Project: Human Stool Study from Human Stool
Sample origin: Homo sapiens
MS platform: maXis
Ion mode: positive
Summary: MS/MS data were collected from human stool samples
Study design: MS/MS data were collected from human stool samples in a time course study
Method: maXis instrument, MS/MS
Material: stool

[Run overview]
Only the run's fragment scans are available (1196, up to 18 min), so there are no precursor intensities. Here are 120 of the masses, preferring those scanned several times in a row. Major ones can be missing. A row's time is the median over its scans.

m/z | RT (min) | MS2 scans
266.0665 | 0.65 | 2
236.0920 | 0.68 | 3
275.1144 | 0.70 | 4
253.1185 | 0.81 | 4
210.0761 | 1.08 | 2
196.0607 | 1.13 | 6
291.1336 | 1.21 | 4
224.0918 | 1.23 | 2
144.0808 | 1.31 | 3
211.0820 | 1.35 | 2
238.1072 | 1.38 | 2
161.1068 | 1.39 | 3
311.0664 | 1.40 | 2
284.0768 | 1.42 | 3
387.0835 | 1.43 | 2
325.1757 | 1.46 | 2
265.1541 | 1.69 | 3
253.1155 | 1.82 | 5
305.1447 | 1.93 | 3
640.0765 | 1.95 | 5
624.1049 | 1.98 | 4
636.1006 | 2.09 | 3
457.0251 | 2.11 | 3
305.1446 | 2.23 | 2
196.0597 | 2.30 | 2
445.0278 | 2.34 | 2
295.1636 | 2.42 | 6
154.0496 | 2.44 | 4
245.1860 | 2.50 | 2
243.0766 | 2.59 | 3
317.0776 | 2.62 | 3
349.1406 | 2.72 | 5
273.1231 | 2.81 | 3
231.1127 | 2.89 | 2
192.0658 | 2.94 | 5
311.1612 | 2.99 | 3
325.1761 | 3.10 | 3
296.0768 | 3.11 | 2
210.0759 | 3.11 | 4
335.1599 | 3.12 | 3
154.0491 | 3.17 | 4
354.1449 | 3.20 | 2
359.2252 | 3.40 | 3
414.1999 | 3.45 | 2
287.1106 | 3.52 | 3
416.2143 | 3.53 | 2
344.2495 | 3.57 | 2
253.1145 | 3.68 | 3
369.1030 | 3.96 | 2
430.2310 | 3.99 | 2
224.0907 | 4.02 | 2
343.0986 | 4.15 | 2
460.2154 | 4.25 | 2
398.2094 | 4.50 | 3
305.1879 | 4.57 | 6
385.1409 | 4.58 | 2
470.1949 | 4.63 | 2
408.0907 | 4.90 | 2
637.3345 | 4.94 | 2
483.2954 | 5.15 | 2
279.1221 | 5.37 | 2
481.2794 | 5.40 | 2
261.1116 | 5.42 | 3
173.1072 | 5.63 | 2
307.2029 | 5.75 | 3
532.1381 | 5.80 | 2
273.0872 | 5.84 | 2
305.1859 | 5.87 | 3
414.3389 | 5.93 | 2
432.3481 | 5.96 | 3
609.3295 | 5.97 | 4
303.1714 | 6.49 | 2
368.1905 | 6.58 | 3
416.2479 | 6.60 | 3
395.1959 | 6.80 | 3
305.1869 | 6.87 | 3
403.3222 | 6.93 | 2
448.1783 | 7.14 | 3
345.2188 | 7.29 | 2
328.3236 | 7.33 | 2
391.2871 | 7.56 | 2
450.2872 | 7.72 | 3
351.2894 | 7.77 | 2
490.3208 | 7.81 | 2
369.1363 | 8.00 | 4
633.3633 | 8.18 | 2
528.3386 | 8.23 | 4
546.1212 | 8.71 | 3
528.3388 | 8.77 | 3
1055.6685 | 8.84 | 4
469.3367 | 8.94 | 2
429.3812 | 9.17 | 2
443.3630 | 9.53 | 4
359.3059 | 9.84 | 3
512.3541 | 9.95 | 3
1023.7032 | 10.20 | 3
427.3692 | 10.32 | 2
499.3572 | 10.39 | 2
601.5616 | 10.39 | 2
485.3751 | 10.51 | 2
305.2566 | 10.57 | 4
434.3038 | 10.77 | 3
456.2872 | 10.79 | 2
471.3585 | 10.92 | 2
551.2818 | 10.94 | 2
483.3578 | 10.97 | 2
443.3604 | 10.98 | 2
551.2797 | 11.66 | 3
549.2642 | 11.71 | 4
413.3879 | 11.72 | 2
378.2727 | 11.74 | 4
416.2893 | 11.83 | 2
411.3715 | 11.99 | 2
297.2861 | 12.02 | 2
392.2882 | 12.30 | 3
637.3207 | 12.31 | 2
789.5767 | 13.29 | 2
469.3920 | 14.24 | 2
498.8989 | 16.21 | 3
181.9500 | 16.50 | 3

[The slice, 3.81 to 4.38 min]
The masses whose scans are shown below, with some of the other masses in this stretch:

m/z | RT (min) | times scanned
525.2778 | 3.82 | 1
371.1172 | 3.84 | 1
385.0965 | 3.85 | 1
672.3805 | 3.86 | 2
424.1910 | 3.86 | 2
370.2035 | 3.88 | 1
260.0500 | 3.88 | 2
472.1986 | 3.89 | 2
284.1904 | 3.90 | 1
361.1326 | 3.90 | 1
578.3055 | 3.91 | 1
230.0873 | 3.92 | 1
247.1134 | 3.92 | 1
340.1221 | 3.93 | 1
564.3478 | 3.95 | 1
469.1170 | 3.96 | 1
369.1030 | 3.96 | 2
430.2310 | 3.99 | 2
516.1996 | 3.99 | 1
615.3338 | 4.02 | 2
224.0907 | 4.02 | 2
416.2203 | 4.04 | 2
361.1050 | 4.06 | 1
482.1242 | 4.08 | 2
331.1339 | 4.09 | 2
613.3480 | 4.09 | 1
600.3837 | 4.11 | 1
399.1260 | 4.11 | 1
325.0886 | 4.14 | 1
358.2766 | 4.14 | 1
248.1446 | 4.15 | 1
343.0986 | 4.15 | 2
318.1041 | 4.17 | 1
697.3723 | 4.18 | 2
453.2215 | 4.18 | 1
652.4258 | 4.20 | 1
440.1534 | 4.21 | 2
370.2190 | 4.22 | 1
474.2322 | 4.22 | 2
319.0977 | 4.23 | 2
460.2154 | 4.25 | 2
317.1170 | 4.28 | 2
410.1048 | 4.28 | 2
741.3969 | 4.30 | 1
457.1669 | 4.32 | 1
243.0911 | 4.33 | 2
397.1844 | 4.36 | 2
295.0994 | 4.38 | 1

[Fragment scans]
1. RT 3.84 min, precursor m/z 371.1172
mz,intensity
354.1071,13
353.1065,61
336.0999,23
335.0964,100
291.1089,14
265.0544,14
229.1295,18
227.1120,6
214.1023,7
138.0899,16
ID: Mass differences fit H2O to 353.1065, 2 H2O to 335.0964. No confident formula. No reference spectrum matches.

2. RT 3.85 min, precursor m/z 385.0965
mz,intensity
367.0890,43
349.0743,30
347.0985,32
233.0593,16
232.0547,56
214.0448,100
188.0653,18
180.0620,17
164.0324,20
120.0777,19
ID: Mass differences fit H2O to 367.0890, 2 H2O to 349.0743. Tentative formulas, best first: C14H17N4O9+, score 0.10. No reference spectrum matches.

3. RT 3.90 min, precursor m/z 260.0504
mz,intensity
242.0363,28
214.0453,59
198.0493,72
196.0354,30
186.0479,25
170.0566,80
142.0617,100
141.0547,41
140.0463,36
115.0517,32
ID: Mass differences fit CH2O2 to 214.0453, CH2O2 + H2O to 196.0354. Tentative formulas, best first: C8H10N3O7+, score 0.85. Top candidate: [M+H]+ of C8H9N3O7. If C8H10N3O7+: fragment formulas: 214.0453 C7H8N3O5+, 198.0493 C7H8N3O4+, 196.0354 C7H6N3O4+, 170.0566 C6H8N3O3+, 142.0617 C5H8N3O2+, 141.0547 C7H9O3+, 140.0463 C5H6N3O2+, 115.0517 C4H7N2O2+. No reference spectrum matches.

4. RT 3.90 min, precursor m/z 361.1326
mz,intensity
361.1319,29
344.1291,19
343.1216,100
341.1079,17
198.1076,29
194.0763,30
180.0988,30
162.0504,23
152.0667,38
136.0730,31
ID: Mass differences fit H2O to 343.1216. Tentative formulas, best first: C17H21N4O3S+, score 0.33. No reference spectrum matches.

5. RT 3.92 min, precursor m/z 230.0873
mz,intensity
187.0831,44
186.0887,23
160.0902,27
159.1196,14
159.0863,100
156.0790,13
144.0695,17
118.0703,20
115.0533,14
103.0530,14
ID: Mass differences fit HNCO to 187.0831. No confident formula. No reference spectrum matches.

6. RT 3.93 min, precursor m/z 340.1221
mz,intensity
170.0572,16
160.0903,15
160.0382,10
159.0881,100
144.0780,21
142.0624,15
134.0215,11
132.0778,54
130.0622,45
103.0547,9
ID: No confident formula. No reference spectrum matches.

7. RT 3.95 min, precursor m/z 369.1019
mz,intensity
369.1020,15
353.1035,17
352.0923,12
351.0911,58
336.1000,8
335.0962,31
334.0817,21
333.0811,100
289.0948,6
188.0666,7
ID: Mass differences fit H2O to 351.0911, 2 H2O to 333.0811. No confident formula. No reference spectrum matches.

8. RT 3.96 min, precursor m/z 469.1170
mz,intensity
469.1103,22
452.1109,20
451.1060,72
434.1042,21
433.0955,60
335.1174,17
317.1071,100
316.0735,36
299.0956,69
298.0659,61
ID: Mass differences fit H2O to 451.1060, 2 H2O to 433.0955. Tentative formulas, best first: C22H21N4O6S+, score 0.16. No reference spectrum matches.

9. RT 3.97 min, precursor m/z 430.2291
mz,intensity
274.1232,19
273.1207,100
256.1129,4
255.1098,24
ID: C23H32N3O5+; most likely C23H31N3O5 as [M+H]+. No structure assigned.
Peaks: 273.1207 C15H17N2O3+

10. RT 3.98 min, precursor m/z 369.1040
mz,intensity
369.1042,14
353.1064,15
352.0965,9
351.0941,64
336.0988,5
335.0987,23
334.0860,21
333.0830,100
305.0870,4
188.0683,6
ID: Tentative composition C19H17N2O6+. A better scan would help confirm this.

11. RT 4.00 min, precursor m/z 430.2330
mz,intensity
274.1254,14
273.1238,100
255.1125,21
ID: C23H32N3O5+; most likely C23H31N3O5 as [M+H]+. No structure assigned.
Peaks: 255.1125 C15H15N2O2+ | 273.1238 C15H17N2O3+

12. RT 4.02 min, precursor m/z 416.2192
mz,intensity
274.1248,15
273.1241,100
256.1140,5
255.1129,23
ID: Tentative composition C22H30N3O5+.
Peaks: 255.1129 C15H15N2O2+ | 273.1241 C15H17N2O3+

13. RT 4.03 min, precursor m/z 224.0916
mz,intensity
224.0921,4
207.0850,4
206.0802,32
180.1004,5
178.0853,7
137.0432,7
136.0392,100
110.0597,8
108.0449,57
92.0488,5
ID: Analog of N-Acetyl Mesalazine (CC(=O)Nc1ccc(O)c(C(=O)O)c1); mass difference +28.0313, +C2H4. So [M+H]+ of C11H13NO4. Treat the relationship as a lead only.
Peaks: 108.0449 C6H6NO+ | 136.0392 C7H6NO2+ | 178.0853 C10H12NO2+ | 180.1004 C10H14NO2+ | 206.0802 C11H12NO3+ | 224.0921 C11H14NO4+ (precursor)

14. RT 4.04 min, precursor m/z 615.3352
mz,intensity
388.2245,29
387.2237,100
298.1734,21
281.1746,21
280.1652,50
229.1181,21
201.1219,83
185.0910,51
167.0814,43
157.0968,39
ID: Tentative composition C27H47N6O10+.
Peaks: 157.0968 C7H13N2O2+ | 167.0814 C8H11N2O2+

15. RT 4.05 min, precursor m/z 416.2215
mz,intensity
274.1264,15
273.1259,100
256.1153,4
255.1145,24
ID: Tentative composition C22H30N3O5+.

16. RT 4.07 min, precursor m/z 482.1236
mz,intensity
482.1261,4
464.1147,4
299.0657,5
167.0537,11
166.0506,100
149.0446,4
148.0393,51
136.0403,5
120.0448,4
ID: Tentative formulas, best first: C21H25NO10P+, score 0.66; C20H24N3O9S+, score 0.11. Top candidate: [M+H]+ of C21H24NO10P. If C21H25NO10P+: fragment formulas: 464.1147 C21H23NO9P+, 166.0506 C8H8NO3+, 148.0393 C8H6NO2+, 136.0403 C7H6NO2+, 120.0448 C7H6NO+. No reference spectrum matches.

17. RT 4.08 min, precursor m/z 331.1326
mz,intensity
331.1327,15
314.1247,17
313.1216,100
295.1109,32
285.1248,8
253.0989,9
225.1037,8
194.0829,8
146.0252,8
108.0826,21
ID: C17H19N2O5+; most likely C17H18N2O5 as [M+H]+. No structure assigned. A better scan would help confirm this.
Peaks: 108.0826 C7H10N+ | 194.0829 C10H12NO3+ | 225.1037 C14H13N2O+ | 253.0989 C15H13N2O2+ | 285.1248 C16H17N2O3+ | 295.1109 C17H15N2O3+ | 313.1216 C17H17N2O4+ | 331.1327 C17H19N2O5+ (precursor)

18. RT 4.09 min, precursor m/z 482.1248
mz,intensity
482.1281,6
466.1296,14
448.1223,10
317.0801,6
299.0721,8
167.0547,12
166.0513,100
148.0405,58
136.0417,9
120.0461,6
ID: Tentative formulas, best first: C28H20NO7+, score 0.66. Top candidate: [M+H]+ of C28H19NO7. If C28H20NO7+: fragment formulas: 317.0801 C20H13O4+, 299.0721 C20H11O3+, 166.0513 C8H8NO3+, 148.0405 C8H6NO2+, 120.0461 C7H6NO+. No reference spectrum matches.

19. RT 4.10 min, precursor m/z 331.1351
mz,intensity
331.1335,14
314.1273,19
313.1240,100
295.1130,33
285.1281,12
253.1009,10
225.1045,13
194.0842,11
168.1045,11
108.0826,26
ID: Mass differences fit H2O to 313.1240, 2 H2O to 295.1130, CH2O2 to 285.1281. Small ions: 108.0826 C7H10N+. No confident formula. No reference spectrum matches.

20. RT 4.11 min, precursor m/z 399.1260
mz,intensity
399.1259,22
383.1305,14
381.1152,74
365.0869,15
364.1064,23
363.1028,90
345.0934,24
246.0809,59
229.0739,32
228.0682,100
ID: Mass differences fit H2O to 381.1152, 2 H2O to 363.1028, 3 H2O to 345.0934. No confident formula. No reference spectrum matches.

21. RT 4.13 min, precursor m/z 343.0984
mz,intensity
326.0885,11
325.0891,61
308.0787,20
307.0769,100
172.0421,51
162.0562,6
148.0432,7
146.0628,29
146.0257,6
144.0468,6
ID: Mass differences fit H2O to 325.0891, 2 H2O to 307.0769. No confident formula. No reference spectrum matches.

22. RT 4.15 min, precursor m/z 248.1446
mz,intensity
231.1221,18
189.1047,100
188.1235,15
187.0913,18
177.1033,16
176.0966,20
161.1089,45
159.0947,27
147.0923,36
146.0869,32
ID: Mass differences fit C2H4O2 to 188.1235. Tentative formulas, best first: C10H22N3O2S+, score 0.31. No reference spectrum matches.

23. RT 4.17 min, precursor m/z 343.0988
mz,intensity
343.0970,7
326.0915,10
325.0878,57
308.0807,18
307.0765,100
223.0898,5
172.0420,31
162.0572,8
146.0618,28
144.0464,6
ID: Mass differences fit H2O to 325.0878, 2 H2O to 307.0765. No confident formula. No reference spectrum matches.

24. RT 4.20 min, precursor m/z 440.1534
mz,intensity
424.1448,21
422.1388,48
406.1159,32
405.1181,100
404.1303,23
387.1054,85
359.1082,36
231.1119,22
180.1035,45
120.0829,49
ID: Mass differences fit H2O + NH3 to 405.1181, 2 H2O to 404.1303. Tentative formulas, best first: C24H26NO5S+, score 0.34; C24H24ClFN3O2+, score 0.25. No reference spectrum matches.

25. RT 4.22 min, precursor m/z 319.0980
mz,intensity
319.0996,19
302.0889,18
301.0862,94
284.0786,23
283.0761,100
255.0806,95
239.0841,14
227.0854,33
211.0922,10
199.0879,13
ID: Mass differences fit H2O to 301.0862, 2 H2O to 283.0761, CH2O2 + H2O to 255.0806. No confident formula. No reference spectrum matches.

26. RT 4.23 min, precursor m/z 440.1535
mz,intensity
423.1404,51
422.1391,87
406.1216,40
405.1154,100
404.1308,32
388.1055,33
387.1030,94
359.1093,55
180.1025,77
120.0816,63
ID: Mass differences fit H2O + NH3 to 405.1154, 2 H2O to 404.1308. No confident formula. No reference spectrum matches.

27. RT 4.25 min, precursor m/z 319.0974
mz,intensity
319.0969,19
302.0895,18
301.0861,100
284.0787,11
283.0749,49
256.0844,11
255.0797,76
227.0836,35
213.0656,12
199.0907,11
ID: Mass differences fit H2O to 301.0861, 2 H2O to 283.0749, CH2O2 + H2O to 255.0797. No confident formula. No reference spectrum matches.

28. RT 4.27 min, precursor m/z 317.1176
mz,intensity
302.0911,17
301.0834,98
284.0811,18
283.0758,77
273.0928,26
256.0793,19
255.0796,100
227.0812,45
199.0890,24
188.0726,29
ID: No confident formula. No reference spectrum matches.

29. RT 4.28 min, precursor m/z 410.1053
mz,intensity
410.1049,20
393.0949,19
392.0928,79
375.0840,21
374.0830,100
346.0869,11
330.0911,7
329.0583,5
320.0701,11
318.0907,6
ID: Formula only (level 4): ion C18H13FN7O4+; adduct uncertain.
Peaks: 346.0869 C17H9FN7O+ | 374.0830 C18H9FN7O2+ | 392.0928 C18H11FN7O3+ | 410.1049 C18H13FN7O4+ (precursor)

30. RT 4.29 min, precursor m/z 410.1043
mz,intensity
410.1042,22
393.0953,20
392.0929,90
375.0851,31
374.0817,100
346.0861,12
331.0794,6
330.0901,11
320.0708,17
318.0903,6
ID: Mass differences fit H2O to 392.0929, 2 H2O to 374.0817, CH2O2 + H2O to 346.0861. Tentative formulas, best first: C17H20N3O7S+, score 0.18. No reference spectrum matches.

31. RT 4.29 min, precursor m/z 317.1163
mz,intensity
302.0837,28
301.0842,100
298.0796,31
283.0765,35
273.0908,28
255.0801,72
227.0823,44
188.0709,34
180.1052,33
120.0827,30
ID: Tentative composition C16H17N2O5+. A better scan would help confirm this.

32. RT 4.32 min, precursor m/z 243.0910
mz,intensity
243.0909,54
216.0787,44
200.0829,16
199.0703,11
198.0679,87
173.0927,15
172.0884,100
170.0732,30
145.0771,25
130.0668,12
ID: Likely lumichrome, Cc1cc2nc3[nH]c(=O)[nH]c(=O)c3nc2cc1C (C12H10N4O2, [M+H]+).
Peaks: 130.0668 C9H8N+ | 145.0771 C9H9N2+ | 172.0884 C10H10N3+ | 198.0679 C11H8N3O+ | 200.0829 C11H10N3O+ | 216.0787 C11H10N3O2+
Ranked candidates for C12H10N4O2 [M+H]+: lumichrome, Cc1cc2nc3[nH]c(=O)[nH]c(=O)c3nc2cc1C 89% | not listed 11%

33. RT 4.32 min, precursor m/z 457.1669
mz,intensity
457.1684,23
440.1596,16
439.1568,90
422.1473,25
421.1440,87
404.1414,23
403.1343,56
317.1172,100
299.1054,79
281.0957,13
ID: Mass differences fit H2O to 439.1568, 2 H2O to 421.1440, 3 H2O to 403.1343. Tentative formulas, best first: C26H22FN4O3+, score 0.21. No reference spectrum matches.

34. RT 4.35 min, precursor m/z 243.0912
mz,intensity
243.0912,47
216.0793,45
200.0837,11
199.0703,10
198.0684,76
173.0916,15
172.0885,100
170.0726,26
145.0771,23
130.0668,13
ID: Mass differences fit HCN to 216.0793, CH3NO to 198.0684. Tentative formulas, best first: C9H15N4O2S+, score 0.17. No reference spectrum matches.

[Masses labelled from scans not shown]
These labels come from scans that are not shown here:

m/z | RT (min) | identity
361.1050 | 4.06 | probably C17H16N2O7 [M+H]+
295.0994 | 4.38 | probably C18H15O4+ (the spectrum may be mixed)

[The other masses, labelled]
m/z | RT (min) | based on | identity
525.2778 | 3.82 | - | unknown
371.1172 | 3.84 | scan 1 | unknown
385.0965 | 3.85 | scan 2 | unknown
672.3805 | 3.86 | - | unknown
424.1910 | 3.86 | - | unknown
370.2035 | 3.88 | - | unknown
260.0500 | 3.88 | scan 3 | unknown
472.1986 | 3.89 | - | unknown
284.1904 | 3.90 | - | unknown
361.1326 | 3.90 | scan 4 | unknown
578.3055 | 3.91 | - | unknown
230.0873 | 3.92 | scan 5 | unknown
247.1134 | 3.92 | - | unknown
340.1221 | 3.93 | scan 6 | unknown
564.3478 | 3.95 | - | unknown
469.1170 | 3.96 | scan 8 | unknown
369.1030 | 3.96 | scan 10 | tentatively C19H17N2O6+
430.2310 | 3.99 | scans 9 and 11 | probably C23H31N3O5 [M+H]+
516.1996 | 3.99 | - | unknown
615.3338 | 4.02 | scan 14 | tentatively C27H47N6O10+
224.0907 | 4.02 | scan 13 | probably C11H13NO4 [M+H]+
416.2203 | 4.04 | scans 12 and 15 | tentatively C22H30N3O5+
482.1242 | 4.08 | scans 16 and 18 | unknown
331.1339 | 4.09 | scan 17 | probably C17H18N2O5 [M+H]+
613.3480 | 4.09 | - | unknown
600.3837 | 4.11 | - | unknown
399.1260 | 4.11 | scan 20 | unknown
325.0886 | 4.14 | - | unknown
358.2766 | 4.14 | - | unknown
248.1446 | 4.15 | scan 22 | unknown
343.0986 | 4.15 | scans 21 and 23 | unknown
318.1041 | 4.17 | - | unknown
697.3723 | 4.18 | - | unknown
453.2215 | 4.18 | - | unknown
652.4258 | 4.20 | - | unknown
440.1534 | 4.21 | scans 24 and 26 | unknown
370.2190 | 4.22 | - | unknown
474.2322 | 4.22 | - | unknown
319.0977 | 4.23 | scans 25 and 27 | unknown
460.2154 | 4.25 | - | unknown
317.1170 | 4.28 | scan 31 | tentatively C16H17N2O5+
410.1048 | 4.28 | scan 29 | C18H13FN7O4+
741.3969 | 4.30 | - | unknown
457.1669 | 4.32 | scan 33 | unknown
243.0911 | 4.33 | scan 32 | likely lumichrome, C12H10N4O2 [M+H]+
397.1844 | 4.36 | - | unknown